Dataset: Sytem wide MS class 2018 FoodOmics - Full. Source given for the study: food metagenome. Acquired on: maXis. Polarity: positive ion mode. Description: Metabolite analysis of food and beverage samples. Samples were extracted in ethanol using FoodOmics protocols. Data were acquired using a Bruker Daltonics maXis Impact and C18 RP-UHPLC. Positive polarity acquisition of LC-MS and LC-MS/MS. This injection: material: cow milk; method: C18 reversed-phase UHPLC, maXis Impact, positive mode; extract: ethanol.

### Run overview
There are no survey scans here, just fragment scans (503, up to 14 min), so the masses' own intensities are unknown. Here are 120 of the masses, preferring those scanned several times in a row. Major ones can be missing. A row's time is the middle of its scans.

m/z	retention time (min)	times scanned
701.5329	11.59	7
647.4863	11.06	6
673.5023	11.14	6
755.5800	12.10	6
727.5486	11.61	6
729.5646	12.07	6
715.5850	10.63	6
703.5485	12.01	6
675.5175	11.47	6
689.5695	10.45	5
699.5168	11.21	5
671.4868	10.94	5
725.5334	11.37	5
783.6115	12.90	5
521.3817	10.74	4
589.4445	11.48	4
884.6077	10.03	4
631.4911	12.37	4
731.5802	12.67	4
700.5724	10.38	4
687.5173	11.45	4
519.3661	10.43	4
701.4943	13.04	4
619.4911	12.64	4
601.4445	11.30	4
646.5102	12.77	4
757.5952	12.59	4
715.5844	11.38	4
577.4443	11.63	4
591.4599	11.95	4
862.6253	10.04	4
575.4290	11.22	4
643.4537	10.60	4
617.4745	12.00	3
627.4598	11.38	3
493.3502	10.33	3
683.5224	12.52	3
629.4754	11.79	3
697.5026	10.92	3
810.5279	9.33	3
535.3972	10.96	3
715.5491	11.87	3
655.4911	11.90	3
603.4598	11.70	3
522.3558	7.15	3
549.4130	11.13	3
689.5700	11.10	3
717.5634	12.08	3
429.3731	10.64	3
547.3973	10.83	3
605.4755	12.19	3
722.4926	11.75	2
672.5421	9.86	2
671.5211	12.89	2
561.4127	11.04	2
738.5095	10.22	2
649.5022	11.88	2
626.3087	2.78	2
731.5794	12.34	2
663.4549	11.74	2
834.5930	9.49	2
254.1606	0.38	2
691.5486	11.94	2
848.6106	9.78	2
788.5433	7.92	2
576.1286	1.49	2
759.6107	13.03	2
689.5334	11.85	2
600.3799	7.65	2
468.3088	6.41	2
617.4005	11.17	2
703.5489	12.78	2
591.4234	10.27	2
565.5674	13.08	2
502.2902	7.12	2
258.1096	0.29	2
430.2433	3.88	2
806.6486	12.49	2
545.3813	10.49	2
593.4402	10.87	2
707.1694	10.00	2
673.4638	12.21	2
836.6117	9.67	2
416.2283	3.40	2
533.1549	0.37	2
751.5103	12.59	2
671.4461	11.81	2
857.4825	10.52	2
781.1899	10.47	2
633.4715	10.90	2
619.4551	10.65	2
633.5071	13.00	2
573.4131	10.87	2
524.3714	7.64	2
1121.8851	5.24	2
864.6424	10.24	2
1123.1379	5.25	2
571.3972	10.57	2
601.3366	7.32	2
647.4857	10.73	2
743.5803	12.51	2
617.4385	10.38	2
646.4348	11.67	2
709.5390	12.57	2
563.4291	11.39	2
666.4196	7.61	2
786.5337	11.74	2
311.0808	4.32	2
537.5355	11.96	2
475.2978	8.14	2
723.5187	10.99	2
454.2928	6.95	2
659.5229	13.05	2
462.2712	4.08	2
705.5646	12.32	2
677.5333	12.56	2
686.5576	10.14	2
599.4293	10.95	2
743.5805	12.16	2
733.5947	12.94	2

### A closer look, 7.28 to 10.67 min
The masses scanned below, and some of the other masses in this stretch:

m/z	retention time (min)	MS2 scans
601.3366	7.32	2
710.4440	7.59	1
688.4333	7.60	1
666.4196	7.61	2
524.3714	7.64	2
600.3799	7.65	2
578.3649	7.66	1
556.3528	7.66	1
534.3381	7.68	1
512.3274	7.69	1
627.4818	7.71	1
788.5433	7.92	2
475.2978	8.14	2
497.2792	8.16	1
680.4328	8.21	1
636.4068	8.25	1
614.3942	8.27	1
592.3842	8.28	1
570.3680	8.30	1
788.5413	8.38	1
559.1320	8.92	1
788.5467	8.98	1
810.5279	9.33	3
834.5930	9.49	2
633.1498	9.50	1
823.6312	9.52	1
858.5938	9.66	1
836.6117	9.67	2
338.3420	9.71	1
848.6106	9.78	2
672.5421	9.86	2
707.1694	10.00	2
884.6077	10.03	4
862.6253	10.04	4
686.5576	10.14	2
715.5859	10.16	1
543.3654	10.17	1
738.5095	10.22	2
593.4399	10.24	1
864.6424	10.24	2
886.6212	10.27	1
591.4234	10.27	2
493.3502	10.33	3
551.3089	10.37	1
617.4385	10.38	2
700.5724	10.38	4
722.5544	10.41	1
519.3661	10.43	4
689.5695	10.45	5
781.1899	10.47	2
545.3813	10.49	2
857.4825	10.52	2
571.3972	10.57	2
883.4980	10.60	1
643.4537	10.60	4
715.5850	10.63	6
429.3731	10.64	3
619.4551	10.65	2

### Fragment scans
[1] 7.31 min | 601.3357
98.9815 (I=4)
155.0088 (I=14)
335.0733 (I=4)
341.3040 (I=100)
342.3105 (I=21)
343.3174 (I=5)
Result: Assigned ions: 341.3040 C21H41O3+, 335.0733 C9H20O11P+. Likely the lipid LPI 18:0 (C27H53O12P, [M+H]+). (p = 0.78)

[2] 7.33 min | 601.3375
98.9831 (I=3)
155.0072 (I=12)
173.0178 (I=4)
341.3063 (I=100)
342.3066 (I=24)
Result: The ion is C27H54O12P+. A better scan would help confirm this.

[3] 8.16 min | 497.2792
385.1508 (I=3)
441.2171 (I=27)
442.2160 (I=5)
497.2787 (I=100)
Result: Likely formula C28H43O4P ([M+Na]+, ion C28H43NaO4P+). (p = 0.84) Class: Organic phosphoric acids and derivatives. This ion alone may not settle the call.

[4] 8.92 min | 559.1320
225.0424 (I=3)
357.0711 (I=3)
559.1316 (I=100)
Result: Likely siloxane background ion. (p = 0.95)

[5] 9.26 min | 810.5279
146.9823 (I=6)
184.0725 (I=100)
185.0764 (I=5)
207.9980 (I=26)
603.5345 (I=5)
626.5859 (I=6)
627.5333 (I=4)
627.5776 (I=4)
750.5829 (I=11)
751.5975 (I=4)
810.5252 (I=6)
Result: Best ion formula, uncertain: C42H78NNaO10P+. This ion alone may not settle the call. (p = 0.62)

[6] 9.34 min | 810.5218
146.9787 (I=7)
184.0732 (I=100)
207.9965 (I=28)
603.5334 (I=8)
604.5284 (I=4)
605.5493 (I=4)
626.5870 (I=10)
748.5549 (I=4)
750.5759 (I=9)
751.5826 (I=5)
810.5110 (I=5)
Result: Best ion formula, uncertain: C42H78NNaO10P+. This ion alone may not settle the call. (p = 0.69)

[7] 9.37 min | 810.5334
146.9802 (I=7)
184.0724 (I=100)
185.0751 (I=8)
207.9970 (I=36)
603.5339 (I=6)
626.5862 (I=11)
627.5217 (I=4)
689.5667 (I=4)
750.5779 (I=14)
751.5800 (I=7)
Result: A weak lead: PS 38:5, C44H76NO10P, [M+H]+. A better scan would help confirm this. (p = 0.66)

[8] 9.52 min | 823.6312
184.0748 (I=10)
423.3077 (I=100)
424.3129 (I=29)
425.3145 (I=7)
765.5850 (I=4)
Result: Best ion formula, uncertain: C46H88NaO10+. (p = 0.81)

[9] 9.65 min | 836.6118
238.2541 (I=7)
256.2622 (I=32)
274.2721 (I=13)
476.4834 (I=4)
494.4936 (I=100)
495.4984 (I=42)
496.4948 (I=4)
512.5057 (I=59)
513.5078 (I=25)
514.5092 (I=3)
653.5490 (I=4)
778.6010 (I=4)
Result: Fragment formulas: 494.4936 C32H64NO2+, 256.2622 C16H34NO+. Likely the lipid Hex2Cer 32:0;O2 (C44H85NO13, [M+H]+). (p = 0.73)

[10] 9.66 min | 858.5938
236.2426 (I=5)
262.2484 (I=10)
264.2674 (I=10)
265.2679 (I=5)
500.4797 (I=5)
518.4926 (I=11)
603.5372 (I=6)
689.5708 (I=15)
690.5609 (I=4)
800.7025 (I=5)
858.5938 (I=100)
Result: Comes out with scan 9, and together they fit one molecule, C44H85NO13, as [M+H]+ there and [M+Na]+ here. A weak lead: Hex2Cer 32:0;O2, C44H85NO13, [M+Na]+. This ion alone may not settle the call. (p = 0.68)

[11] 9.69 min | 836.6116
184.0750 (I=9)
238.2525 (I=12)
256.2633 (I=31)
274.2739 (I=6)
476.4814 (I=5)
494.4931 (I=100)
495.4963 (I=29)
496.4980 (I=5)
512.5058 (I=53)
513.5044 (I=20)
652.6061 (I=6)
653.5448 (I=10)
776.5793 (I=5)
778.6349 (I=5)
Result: Fragments: 494.4931 C32H64NO2+, 476.4814 C32H62NO+, 274.2739 C16H36NO2+, 256.2633 C16H34NO+, 238.2525 C16H32N+, 184.0750 C12H10NO+. Likely the lipid Hex2Cer 32:0;O2 (C44H85NO13, [M+H]+). (p = 0.73)

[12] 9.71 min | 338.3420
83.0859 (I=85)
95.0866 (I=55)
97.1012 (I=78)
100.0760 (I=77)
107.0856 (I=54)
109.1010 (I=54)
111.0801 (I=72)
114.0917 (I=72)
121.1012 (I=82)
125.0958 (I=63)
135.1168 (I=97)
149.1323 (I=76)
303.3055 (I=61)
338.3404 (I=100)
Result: Likely formula C22H43NO ([M+H]+, ion C22H44NO+). (p = 0.96) Class: Fatty Acyls.

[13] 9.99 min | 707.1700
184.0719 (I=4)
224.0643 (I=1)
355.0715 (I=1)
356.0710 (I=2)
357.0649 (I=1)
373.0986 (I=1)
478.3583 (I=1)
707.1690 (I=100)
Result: Likely siloxane background ion. A better scan would help confirm this. (p = 0.93)

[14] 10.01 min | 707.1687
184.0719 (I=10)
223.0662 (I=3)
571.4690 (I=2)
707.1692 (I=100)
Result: Likely siloxane background ion. A better scan would help confirm this. (p = 0.93)

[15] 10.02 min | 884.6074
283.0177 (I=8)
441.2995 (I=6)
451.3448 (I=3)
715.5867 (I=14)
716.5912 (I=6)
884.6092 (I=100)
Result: Likely the lipid Hex2Cer 34:1;O2 (C46H87NO13, [M+Na]+). A better scan would help confirm this. (p = 0.77)

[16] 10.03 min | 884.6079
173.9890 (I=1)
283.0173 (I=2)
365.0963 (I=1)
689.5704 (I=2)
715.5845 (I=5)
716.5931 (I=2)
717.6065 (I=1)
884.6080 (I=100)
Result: Likely the lipid Hex2Cer 34:1;O2 (C46H87NO13, [M+Na]+). A better scan would help confirm this. (p = 0.77)

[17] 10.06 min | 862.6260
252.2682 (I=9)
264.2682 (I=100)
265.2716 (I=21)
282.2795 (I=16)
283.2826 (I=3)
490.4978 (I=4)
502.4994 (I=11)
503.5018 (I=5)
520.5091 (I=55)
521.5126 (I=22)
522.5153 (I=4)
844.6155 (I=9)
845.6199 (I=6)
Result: Comes out with scan 15, and together they fit one molecule, C46H87NO13, as [M+Na]+ there and [M+H]+ here. Diagnostic: 264.2682 d18:1 sphingoid base. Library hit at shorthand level: Hex2Cer 18:1;O2/16:0 | C46H87NO13 | [M+H]+.

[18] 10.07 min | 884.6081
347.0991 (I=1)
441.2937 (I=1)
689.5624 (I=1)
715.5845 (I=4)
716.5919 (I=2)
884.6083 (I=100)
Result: Likely the lipid Hex2Cer 34:1;O2 (C46H87NO13, [M+Na]+). A better scan would help confirm this. (p = 0.77)

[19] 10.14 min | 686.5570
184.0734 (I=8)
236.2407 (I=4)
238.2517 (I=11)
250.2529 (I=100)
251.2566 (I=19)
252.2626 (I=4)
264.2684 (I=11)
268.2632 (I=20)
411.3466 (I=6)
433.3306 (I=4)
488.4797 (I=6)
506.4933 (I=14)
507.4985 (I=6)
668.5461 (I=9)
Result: A weak lead: HexCer 33:1;O2, C39H75NO8, [M+H]+. (p = 0.56)

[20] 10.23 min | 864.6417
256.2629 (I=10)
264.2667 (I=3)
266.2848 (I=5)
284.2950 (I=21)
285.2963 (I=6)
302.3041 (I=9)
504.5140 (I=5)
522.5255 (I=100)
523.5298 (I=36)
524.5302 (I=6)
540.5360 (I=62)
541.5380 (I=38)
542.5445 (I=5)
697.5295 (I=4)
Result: Fragments: 540.5360 C34H70NO3+, 522.5255 C34H68NO2+, 284.2950 C18H38NO+. A weak lead: Hex2Cer 34:0;O2, C46H89NO13, [M+H]+. (p = 0.63)

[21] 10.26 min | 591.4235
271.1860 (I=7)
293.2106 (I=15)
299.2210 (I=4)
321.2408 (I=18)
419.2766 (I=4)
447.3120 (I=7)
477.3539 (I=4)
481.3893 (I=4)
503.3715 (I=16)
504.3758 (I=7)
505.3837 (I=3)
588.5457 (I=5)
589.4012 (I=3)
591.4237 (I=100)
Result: Fragments: 299.2210 C17H31O4+, 293.2106 C18H29O3+. Likely formula C33H60O7 ([M+Na]+, ion C33H60NaO7+). (p = 0.74)

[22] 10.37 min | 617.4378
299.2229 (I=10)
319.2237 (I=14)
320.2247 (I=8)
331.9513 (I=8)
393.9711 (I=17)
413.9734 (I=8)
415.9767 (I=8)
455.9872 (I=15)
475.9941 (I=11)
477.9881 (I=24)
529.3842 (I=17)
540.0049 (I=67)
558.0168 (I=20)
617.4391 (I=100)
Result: Peaks explained: 529.3842 C31H54NaO5+, 319.2237 C18H32NaO3+. Best ion formula, uncertain: C35H62NaO7+. Some main peaks are unassigned, so the spectrum may be mixed.

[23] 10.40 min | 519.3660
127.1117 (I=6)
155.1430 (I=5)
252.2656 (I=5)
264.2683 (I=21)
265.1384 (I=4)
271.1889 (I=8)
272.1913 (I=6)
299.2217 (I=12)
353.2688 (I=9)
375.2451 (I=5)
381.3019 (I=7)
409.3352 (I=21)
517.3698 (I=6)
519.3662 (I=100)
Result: Best ion formula, uncertain: C29H52NaO6+. A better scan would help confirm this.

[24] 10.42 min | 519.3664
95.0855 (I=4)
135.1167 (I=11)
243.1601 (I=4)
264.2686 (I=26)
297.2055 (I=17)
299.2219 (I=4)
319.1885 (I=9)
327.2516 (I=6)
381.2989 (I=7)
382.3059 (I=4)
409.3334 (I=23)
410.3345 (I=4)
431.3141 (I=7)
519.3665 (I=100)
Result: Assigned product ions: 319.1885 C17H28NaO4+, 297.2055 C17H29O4+, 135.1167 C10H15+. The ion is C29H52NaO6+. (p = 0.92)

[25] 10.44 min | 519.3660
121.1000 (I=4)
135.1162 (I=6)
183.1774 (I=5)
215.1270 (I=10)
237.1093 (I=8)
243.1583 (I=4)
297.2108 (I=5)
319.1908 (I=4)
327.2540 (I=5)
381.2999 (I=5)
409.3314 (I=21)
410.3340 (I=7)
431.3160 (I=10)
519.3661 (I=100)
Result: Assigned product ions: 431.3160 C27H43O4+, 409.3314 C25H45O4+, 237.1093 C11H18NaO4+, 215.1270 C11H19O4+. Best ion formula, uncertain: C29H52NaO6+.

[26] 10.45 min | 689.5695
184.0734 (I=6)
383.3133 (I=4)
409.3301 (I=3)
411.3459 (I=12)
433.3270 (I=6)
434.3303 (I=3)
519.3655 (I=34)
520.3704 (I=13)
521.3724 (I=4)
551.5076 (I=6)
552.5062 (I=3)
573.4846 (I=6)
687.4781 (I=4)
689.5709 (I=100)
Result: Assigned product ions: 573.4846 C35H66NaO4+, 519.3655 C29H52NaO6+. Likely formula C41H78O6 ([M+Na]+, ion C41H78NaO6+). (p = 0.90)

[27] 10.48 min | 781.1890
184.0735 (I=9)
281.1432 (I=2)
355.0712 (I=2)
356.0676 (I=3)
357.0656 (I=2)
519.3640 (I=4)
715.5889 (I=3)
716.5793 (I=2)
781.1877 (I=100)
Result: Likely siloxane background ion. A better scan would help confirm this. (p = 0.93)

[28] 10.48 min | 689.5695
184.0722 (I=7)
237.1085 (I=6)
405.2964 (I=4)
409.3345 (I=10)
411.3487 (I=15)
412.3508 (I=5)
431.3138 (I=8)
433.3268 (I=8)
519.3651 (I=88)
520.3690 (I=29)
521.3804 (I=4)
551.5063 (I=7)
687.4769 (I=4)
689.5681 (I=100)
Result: Assigned ions: 519.3651 C29H52NaO6+, 433.3268 C25H46NaO4+, 431.3138 C25H44NaO4+, 237.1085 C11H18NaO4+. Likely formula C41H78O6 ([M+Na]+, ion C41H78NaO6+). (p = 0.89)

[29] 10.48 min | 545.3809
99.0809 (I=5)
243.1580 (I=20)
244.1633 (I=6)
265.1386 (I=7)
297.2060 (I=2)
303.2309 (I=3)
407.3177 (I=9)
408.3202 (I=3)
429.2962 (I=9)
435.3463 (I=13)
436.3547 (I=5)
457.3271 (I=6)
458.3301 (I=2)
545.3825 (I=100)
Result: Peaks explained: 435.3463 C27H47O4+, 429.2962 C25H42NaO4+, 243.1580 C13H23O4+. Best ion formula, uncertain: C31H54NaO6+.

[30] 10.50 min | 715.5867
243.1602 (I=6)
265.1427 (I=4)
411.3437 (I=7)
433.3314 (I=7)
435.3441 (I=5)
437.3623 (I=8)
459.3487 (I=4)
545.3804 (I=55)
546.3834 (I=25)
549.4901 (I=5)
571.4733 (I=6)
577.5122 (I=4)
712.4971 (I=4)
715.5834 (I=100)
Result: Best ion formula, uncertain: C43H80NaO6+.

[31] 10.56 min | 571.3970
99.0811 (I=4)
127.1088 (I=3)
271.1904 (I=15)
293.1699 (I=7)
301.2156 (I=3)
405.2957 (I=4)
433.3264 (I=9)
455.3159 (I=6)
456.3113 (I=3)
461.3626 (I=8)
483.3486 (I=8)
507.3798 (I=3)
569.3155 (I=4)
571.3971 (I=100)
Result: Fragment formulas: 433.3264 C25H46NaO4+, 271.1904 C15H27O4+. Best ion formula, uncertain: C33H56NaO6+.

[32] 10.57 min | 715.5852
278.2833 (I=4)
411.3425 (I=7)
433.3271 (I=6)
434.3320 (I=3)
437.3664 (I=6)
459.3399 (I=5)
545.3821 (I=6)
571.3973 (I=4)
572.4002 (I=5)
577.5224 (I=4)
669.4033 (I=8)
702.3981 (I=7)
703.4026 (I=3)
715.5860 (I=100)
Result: Assigned product ions: 545.3821 C31H54NaO6+, 433.3271 C25H46NaO4+, 411.3425 C23H48NaO4+. Best ion formula, uncertain: C43H80NaO6+.

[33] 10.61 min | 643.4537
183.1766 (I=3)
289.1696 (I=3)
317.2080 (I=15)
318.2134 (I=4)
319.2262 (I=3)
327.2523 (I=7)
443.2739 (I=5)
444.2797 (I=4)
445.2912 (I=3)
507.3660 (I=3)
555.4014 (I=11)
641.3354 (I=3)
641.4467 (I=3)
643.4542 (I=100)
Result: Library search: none. Ranked ion formulas (unconfirmed): C34H63N2O9+ 0.35.

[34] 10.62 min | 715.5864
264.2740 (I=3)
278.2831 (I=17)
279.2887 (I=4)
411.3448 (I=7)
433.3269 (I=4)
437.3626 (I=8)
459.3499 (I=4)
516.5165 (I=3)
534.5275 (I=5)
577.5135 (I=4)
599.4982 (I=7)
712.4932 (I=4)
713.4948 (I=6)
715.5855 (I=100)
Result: Peaks explained: 599.4982 C37H68NaO4+, 437.3626 C27H49O4+. Best ion formula, uncertain: C43H80NaO6+.

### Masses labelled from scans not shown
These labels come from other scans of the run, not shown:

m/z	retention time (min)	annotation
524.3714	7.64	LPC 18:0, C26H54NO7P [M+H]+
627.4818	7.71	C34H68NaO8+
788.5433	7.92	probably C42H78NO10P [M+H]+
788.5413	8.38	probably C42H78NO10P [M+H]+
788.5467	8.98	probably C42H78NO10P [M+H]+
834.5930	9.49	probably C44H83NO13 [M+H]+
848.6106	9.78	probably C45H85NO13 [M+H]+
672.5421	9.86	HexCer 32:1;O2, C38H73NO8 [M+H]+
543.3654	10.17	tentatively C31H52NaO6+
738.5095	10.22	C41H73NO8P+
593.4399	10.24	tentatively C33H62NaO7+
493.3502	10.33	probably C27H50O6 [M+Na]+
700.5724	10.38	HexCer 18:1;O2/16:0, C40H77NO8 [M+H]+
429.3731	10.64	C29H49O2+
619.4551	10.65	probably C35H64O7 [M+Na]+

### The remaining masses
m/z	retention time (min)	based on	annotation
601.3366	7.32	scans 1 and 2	likely LPI 18:0, C27H53O12P [M+H]+
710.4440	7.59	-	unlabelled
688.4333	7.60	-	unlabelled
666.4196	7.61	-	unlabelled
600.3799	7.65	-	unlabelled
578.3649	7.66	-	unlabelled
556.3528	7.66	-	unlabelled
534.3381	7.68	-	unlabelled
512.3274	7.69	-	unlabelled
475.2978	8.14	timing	probably [M+H]+ of the molecule that gives 497.2792 (C28H43O4P)
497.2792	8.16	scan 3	probably C28H43O4P [M+Na]+
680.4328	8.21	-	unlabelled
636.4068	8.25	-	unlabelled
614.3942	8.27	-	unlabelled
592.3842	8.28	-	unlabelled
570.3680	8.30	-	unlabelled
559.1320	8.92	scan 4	probably a siloxane background ion
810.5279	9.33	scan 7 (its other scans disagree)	tentatively PS 38:5, C44H76NO10P [M+H]+
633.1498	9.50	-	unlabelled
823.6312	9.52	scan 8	tentatively C46H88NaO10+
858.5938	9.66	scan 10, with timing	probably [M+Na]+ of the molecule that gives 836.6117 (likely Hex2Cer 32:0;O2)
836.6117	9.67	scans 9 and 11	likely Hex2Cer 32:0;O2, C44H85NO13 [M+H]+
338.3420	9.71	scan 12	probably C22H43NO [M+H]+
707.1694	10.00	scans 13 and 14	probably a siloxane background ion
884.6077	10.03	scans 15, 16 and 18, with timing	probably [M+Na]+ of the molecule that gives 862.6253 (putatively Hex2Cer 18:1;O2/16:0)
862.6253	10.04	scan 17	putatively Hex2Cer 18:1;O2/16:0, C46H87NO13 [M+H]+
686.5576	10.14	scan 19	tentatively HexCer 33:1;O2, C39H75NO8 [M+H]+
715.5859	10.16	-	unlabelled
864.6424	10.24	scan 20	tentatively Hex2Cer 34:0;O2, C46H89NO13 [M+H]+
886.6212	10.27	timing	probably [M+Na]+ of the molecule that gives 864.6424 (tentatively Hex2Cer 34:0;O2)
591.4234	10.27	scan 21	probably C33H60O7 [M+Na]+
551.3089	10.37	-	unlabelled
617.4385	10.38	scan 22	tentatively C35H62NaO7+ (the spectrum may be mixed)
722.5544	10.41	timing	probably [M+Na]+ of the molecule that gives 700.5724 (HexCer 18:1;O2/16:0)
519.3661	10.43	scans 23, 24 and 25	tentatively C29H52NaO6+
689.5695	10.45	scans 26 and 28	probably C41H78O6 [M+Na]+
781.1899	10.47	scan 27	probably a siloxane background ion
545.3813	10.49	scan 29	tentatively C31H54NaO6+
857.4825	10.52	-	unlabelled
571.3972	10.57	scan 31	tentatively C33H56NaO6+
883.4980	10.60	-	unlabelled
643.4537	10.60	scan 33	unlabelled
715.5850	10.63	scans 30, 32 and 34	tentatively C43H80NaO6+

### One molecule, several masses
- At 8.16 min, 2 masses probably come from one molecule, C28H43O4P: 497.2792 [M+Na]+ and 475.2978 [M+H]+.
- At 9.67 min, 2 masses probably come from one molecule, likely Hex2Cer 32:0;O2 (C44H85NO13): 836.6117 [M+H]+ and 858.5938 [M+Na]+.
- At 10.04 min, 2 masses probably come from one molecule, putatively Hex2Cer 18:1;O2/16:0 (C46H87NO13): 862.6253 [M+H]+ and 884.6077 [M+Na]+.
- At 10.24 min, 2 masses probably come from one molecule, tentatively Hex2Cer 34:0;O2 (C46H89NO13): 864.6424 [M+H]+ and 886.6212 [M+Na]+.
- At 10.38 min, 2 masses probably come from one molecule, HexCer 18:1;O2/16:0 (C40H77NO8): 700.5724 [M+H]+ and 722.5544 [M+Na]+.